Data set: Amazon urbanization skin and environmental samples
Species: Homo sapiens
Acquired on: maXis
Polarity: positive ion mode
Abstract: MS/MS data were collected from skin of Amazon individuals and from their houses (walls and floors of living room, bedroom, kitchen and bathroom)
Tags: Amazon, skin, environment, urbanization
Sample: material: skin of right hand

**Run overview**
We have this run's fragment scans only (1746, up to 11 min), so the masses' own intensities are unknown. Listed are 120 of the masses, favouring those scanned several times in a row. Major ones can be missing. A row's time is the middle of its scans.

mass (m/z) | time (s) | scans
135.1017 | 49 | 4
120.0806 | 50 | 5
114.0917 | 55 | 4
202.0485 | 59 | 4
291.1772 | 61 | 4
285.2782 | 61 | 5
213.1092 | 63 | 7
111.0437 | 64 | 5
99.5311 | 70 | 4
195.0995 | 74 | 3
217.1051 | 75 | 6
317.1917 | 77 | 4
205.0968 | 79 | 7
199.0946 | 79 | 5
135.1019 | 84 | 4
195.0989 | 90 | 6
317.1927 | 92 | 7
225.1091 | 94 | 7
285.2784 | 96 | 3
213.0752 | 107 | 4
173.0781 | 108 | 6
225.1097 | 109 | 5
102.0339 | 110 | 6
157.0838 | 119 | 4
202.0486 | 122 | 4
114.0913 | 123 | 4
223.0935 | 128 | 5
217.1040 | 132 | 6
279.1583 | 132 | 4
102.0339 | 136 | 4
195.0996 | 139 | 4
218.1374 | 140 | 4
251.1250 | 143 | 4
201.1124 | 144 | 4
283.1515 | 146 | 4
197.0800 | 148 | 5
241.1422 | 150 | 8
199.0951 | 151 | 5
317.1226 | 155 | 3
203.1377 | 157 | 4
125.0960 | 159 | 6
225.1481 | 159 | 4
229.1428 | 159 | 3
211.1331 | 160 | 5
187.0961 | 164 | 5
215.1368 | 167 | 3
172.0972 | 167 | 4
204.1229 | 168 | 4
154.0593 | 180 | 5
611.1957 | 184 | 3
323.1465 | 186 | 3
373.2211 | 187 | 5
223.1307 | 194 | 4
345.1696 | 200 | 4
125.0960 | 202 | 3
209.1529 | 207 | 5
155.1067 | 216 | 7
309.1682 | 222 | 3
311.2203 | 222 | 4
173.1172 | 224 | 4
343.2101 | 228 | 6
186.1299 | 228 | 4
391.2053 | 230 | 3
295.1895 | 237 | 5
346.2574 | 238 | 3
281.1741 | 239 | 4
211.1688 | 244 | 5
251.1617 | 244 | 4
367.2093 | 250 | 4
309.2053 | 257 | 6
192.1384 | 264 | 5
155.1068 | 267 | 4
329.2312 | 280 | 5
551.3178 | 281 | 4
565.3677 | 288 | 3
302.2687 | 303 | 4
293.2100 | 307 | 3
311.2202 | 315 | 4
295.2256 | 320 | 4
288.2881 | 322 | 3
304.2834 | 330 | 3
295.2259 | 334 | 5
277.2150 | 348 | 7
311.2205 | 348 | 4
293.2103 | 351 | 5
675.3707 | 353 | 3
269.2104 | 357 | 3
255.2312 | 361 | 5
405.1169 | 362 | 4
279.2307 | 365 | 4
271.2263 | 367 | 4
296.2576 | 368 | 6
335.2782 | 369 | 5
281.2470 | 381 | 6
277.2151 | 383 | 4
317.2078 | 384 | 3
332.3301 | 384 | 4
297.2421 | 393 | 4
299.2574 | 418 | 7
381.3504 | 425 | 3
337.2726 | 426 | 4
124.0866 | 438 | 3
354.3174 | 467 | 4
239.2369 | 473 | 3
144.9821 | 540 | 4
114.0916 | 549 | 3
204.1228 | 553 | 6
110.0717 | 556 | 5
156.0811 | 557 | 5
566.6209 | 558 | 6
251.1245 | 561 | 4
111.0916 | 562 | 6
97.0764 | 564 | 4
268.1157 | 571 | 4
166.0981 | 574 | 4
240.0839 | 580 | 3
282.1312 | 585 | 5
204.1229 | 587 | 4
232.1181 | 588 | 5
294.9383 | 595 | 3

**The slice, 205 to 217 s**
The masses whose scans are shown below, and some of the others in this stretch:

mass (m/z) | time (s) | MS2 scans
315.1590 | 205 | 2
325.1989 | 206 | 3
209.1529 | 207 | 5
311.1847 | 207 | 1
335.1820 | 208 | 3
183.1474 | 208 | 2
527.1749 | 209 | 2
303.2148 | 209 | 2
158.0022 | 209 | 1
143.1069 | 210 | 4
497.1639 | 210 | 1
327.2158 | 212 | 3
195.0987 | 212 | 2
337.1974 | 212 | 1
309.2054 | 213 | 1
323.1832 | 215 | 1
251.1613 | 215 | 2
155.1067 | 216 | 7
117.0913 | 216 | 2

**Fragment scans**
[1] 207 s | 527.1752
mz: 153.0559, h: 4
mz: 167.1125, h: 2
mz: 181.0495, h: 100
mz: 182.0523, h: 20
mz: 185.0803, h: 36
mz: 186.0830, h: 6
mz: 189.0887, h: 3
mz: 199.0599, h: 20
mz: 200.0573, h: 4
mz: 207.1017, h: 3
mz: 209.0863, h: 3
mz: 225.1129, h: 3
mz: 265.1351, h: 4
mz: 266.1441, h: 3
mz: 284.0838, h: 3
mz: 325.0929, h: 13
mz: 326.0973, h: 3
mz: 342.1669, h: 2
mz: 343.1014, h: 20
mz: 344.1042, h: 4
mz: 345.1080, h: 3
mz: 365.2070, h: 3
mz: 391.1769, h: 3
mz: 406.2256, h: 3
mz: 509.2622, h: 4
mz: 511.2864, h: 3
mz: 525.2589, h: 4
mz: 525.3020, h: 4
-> Fragment formulas: 185.0803 C9H13O4+, 181.0495 C9H9O4+. Tentatively COc1cc(C(=O)OCC2OC(Oc3cc(OC)c(OC)c(OC)c3)C(O)C(O)C2O)cc(OC)c1O or a related isomer (C24H30O13, [M+H]+). Class: Tannins.
Possible structures for C24H30O13 [M+H]+ (probability): COc1cc(C(=O)OCC2OC(Oc3cc(OC)c(OC)c(OC)c3)C(O)C(O)C2O)cc(OC)c1O, p=0.12; COc1cc(OC)c(OC2OC(COC(=O)c3cc(OC)c(O)c(OC)c3)C(O)C(O)C2O)c(OC)c1 (in silico), p=0.04; none of these, p=0.84

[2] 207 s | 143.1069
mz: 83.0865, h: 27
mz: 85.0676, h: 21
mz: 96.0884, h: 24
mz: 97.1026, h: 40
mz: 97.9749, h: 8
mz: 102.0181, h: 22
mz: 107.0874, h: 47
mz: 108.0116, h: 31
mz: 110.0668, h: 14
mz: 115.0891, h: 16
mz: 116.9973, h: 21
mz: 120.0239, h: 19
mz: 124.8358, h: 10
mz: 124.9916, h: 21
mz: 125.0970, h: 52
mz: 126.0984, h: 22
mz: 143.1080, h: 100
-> Neutral losses: H2O to 125.0970, C2H4O2 to 83.0865. Fragments: 125.0970 C8H13O+, 83.0865 C6H11+. Ion formula C8H15O2+; adduct and structure open.

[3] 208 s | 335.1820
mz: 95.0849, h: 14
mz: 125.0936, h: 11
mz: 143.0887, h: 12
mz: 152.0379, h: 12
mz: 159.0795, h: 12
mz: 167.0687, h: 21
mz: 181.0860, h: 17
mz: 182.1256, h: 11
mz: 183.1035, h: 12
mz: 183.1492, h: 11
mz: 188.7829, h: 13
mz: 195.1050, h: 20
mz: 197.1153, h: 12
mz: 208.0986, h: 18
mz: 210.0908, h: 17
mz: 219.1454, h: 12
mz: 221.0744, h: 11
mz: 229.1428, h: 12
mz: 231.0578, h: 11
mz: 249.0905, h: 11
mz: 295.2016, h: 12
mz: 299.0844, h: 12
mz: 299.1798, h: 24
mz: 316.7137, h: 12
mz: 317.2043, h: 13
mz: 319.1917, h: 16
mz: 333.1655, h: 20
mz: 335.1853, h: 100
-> Best ion formula, uncertain: C17H28NaO5+. The call may need more than this one scan. Much of the strong signal is not assigned to this ion.

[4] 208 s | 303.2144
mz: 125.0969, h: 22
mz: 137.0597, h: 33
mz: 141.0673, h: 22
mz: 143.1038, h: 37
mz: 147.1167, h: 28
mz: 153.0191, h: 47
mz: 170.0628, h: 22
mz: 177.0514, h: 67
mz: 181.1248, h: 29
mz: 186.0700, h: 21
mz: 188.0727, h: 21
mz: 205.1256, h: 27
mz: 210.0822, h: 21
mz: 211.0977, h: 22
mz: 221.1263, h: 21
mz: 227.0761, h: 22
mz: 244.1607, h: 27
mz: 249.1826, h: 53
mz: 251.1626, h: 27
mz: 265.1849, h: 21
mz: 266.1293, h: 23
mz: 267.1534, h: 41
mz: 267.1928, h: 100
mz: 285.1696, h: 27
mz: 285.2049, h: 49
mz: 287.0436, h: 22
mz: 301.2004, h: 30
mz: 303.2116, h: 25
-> Neutral losses: H2O to 285.2049, 2 H2O to 267.1928, 3 H2O to 249.1826. Small ions: 147.1167 C11H15+. No formula scored well. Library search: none.

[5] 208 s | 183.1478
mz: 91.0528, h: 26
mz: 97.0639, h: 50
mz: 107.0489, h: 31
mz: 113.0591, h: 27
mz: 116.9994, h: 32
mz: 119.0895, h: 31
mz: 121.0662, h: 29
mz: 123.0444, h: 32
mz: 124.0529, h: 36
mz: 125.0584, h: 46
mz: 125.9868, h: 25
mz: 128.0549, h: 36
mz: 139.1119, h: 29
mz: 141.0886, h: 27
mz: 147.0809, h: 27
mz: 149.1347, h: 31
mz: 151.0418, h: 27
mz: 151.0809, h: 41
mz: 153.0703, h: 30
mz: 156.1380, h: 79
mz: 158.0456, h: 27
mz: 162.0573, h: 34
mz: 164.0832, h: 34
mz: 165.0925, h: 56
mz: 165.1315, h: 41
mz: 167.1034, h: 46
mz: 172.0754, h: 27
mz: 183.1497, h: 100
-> Neutral losses: HCN to 156.1380. Ion formula C10H19N2O+; adduct and structure open. This scan alone may not settle the call. Much of the strong signal is not assigned to this ion.

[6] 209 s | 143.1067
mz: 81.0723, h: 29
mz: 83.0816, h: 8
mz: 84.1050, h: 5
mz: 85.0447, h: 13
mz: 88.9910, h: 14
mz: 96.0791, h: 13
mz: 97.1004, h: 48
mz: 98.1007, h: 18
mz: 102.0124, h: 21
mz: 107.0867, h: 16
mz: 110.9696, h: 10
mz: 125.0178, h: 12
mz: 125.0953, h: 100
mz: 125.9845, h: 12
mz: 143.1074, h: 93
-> Neutral losses: H2O to 125.0953, CH2O2 to 97.1004. Ion formula C8H15O2+; adduct and structure open. This scan alone may not settle the call.

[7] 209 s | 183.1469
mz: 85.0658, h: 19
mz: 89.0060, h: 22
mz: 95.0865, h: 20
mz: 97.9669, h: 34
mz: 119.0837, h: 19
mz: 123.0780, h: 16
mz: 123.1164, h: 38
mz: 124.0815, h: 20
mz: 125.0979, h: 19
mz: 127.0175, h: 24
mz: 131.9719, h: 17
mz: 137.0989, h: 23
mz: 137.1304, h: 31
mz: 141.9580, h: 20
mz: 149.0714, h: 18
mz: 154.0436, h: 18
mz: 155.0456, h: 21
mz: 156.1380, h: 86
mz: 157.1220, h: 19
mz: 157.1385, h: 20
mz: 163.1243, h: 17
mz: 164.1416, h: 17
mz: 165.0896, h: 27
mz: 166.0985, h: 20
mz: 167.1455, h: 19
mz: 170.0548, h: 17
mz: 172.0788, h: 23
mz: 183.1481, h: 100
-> Small ions: 123.1164 C9H15+. No formula scored well. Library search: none.

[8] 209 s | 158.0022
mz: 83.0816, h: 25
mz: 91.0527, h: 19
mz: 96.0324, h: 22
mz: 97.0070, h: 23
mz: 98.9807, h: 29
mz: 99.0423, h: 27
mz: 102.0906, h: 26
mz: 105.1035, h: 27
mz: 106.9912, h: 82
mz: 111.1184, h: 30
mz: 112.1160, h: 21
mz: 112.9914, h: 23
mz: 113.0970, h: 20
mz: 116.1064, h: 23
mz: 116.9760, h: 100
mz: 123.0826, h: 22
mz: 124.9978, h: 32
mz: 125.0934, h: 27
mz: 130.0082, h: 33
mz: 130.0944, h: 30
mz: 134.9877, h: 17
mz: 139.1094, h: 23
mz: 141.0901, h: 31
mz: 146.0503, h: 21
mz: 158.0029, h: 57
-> Neutral losses: CO to 130.0082. No formula scored well. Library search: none.

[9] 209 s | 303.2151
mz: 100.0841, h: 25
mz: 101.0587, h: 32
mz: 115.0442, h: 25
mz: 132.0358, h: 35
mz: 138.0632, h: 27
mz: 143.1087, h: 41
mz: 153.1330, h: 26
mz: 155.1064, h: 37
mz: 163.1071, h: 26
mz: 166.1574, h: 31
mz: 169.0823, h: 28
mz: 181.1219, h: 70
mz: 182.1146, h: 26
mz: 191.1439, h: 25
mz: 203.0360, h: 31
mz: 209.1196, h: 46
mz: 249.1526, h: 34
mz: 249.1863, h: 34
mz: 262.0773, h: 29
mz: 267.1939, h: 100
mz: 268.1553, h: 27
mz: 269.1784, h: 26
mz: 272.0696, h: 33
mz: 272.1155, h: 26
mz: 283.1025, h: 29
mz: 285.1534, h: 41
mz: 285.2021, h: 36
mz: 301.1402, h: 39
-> Neutral losses: 2 H2O to 267.1939. No formula scored well. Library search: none.

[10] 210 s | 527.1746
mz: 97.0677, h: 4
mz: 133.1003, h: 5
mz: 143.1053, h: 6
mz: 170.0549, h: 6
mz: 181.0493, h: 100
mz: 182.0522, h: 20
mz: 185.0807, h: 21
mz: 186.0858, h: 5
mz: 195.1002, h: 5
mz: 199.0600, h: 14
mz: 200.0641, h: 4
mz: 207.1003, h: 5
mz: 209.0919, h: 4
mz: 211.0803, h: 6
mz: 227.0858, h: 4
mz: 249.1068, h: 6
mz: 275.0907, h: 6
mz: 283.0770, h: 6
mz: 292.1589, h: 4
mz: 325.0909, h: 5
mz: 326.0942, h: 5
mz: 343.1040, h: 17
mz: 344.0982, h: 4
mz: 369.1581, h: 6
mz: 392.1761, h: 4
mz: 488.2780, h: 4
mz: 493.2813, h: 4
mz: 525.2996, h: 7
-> Fragments: 343.1040 C15H19O9+, 283.0770 C20H11O2+, 211.0803 C7H15O7+, 199.0600 C9H11O5+, 185.0807 C9H13O4+, 181.0493 C9H9O4+. Likely formula C24H30O13 ([M+H]+, ion C24H31O13+).
Possible structures for C24H30O13 [M+H]+ (probability): COc1cc(C(=O)OCC2OC(Oc3cc(OC)c(OC)c(OC)c3)C(O)C(O)C2O)cc(OC)c1O, p=0.20; none of these, p=0.80

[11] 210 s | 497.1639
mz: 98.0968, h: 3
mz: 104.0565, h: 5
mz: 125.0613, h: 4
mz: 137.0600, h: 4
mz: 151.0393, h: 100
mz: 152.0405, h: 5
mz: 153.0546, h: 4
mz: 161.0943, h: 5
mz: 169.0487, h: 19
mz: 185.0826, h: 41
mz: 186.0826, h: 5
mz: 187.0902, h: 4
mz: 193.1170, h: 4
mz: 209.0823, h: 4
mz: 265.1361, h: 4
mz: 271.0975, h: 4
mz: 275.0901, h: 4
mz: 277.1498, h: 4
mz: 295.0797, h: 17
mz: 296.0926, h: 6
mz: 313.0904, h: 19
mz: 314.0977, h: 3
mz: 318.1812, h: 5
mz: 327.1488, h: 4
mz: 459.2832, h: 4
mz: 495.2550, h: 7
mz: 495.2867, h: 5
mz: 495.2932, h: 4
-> Assigned product ions: 313.0904 C14H17O8+, 295.0797 C14H15O7+, 275.0901 C15H15O5+, 271.0975 C16H15O4+, 169.0487 C8H9O4+, 151.0393 C8H7O3+. Tentatively COc1cc(C(=O)OCC2OC(Oc3cc(OC)c(OC)c(OC)c3)C(O)C(O)C2O)ccc1O or a related isomer (C23H28O12, [M+H]+). Class: Tannins.
Possible structures for C23H28O12 [M+H]+ (probability): COc1cc(C(=O)OCC2OC(Oc3cc(OC)c(OC)c(OC)c3)C(O)C(O)C2O)ccc1O, p=0.44; none of these, p=0.56

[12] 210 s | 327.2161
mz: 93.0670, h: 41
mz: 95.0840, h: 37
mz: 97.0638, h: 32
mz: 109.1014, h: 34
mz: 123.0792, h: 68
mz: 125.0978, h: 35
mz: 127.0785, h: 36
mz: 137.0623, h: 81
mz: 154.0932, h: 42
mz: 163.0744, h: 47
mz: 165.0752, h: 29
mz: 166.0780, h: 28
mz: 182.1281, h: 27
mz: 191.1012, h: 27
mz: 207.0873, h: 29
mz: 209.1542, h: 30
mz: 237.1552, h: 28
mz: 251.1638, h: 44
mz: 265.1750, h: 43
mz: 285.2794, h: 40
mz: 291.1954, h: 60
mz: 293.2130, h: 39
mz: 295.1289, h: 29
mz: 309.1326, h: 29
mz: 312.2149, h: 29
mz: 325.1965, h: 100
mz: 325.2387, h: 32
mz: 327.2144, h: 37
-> Neutral losses: 2 H2O to 291.1954. Peaks explained: 291.1954 C18H27O3+, 251.1638 C15H23O3+, 163.0744 C10H11O2+. Best ion formula, uncertain: C18H31O5+. Much of the strong signal is not assigned to this ion.

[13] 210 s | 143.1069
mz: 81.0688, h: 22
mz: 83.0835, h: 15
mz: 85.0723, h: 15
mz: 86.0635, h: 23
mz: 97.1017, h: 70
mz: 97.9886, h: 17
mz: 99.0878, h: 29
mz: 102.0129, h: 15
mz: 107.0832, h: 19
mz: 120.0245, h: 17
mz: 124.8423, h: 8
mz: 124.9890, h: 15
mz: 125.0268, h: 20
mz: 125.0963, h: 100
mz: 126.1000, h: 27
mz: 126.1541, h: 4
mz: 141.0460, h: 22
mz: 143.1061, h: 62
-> Neutral losses: H2O to 125.0963, CH2O2 to 97.1017. Assigned product ions: 125.0963 C8H13O+, 97.1017 C7H13+. Likely formula C8H14O2 ([M+H]+, ion C8H15O2+).

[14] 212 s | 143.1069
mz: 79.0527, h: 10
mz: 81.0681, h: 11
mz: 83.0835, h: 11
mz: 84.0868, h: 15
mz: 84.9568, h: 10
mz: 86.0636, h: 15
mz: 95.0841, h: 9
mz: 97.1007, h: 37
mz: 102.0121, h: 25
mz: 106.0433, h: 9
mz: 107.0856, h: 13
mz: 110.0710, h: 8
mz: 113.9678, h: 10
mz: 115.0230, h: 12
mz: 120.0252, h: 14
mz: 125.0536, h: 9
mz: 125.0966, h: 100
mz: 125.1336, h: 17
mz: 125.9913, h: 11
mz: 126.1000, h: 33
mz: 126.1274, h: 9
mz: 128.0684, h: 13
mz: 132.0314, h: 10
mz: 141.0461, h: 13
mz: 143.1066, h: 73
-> Neutral losses: H2O to 125.0966, 2 H2O to 107.0856, CH2O2 to 97.1007. Fragments: 125.0966 C8H13O+, 107.0856 C8H11+, 97.1007 C7H13+. Likely formula C8H14O2 ([M+H]+, ion C8H15O2+).

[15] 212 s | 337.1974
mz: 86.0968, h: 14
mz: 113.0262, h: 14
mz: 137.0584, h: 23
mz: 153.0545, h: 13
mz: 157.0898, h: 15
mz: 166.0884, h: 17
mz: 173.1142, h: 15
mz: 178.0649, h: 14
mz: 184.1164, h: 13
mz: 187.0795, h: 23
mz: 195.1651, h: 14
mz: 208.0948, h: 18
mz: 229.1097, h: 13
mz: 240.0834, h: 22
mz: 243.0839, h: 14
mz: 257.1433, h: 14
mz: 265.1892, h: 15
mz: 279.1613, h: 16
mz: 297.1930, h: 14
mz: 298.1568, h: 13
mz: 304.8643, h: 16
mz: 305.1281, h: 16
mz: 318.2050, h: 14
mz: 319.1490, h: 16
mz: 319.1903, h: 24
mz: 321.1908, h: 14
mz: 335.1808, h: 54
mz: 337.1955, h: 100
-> Small ions: 86.0968 C5H12N+. Commonly read as 86.0968 (leucine or isoleucine immonium), though other structures fit. No formula scored well. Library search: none.

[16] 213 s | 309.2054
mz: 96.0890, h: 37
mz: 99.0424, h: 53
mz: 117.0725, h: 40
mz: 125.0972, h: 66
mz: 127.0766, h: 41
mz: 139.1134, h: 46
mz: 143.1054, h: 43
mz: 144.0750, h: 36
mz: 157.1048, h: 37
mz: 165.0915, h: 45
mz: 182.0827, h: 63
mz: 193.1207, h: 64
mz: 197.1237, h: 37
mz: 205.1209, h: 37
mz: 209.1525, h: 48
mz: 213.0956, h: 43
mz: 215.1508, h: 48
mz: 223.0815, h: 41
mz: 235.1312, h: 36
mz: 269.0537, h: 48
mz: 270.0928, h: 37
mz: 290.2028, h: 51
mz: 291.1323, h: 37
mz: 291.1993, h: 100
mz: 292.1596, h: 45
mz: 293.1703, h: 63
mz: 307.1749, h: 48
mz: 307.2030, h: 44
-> Best ion formula, uncertain: C18H29O4+. Another ion of the same compound would help confirm this. Much of the strong signal is not assigned to this ion.

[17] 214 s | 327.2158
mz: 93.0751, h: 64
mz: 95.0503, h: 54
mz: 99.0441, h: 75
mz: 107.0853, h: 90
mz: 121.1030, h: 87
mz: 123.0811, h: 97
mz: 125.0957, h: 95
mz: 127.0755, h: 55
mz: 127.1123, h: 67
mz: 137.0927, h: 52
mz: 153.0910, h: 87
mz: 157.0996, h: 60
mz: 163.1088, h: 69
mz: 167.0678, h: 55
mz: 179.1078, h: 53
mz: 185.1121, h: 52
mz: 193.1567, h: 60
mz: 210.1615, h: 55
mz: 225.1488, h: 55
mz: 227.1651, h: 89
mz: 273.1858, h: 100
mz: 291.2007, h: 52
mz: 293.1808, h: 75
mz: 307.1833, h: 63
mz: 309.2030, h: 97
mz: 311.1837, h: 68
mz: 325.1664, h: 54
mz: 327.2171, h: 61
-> Fragment formulas: 273.1858 C18H25O2+, 123.0811 C8H11O+. Best ion formula, uncertain: C18H31O5+.

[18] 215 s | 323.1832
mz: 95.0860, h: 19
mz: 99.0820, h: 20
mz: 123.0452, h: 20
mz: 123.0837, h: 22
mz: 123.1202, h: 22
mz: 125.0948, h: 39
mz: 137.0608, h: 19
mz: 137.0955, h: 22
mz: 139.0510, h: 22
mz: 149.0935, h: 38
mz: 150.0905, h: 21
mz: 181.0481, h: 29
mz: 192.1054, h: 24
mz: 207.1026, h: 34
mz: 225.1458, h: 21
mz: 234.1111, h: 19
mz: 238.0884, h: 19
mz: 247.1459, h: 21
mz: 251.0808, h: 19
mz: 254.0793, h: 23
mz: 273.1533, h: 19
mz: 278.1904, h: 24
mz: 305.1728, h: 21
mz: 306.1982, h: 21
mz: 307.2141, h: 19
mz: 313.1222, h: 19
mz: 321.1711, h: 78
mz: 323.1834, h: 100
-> Neutral losses: H2O to 305.1728. Best ion formula, uncertain: C18H27O5+. The call may need more than this one scan.

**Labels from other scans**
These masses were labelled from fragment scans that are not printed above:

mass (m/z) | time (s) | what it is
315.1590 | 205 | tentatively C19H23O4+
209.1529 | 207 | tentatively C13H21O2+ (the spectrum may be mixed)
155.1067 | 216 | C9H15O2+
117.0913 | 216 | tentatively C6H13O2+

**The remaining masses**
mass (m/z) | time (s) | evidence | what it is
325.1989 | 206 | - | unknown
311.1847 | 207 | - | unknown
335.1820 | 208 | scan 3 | tentatively C17H28NaO5+ (the spectrum may be mixed)
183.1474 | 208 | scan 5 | probably C10H19N2O+ (the spectrum may be mixed)
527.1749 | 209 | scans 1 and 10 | tentatively COc1cc(C(=O)OCC2OC(Oc3cc(OC)c(OC)c(OC)c3)C(O)C(O)C2O)cc(OC)c1O or an isomer, C24H30O13 [M+H]+
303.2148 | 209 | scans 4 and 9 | unknown
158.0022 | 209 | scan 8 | unknown
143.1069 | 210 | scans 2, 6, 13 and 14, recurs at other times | probably C8H14O2 [M+H]+ (perhaps background, or a peak's tail)
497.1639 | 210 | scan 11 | tentatively COc1cc(C(=O)OCC2OC(Oc3cc(OC)c(OC)c(OC)c3)C(O)C(O)C2O)ccc1O or an isomer, C23H28O12 [M+H]+
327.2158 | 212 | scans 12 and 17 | tentatively C18H31O5+ (the spectrum may be mixed)
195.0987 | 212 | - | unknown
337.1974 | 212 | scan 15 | unknown
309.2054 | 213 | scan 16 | tentatively C18H29O4+ (the spectrum may be mixed)
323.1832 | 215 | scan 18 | tentatively C18H27O5+
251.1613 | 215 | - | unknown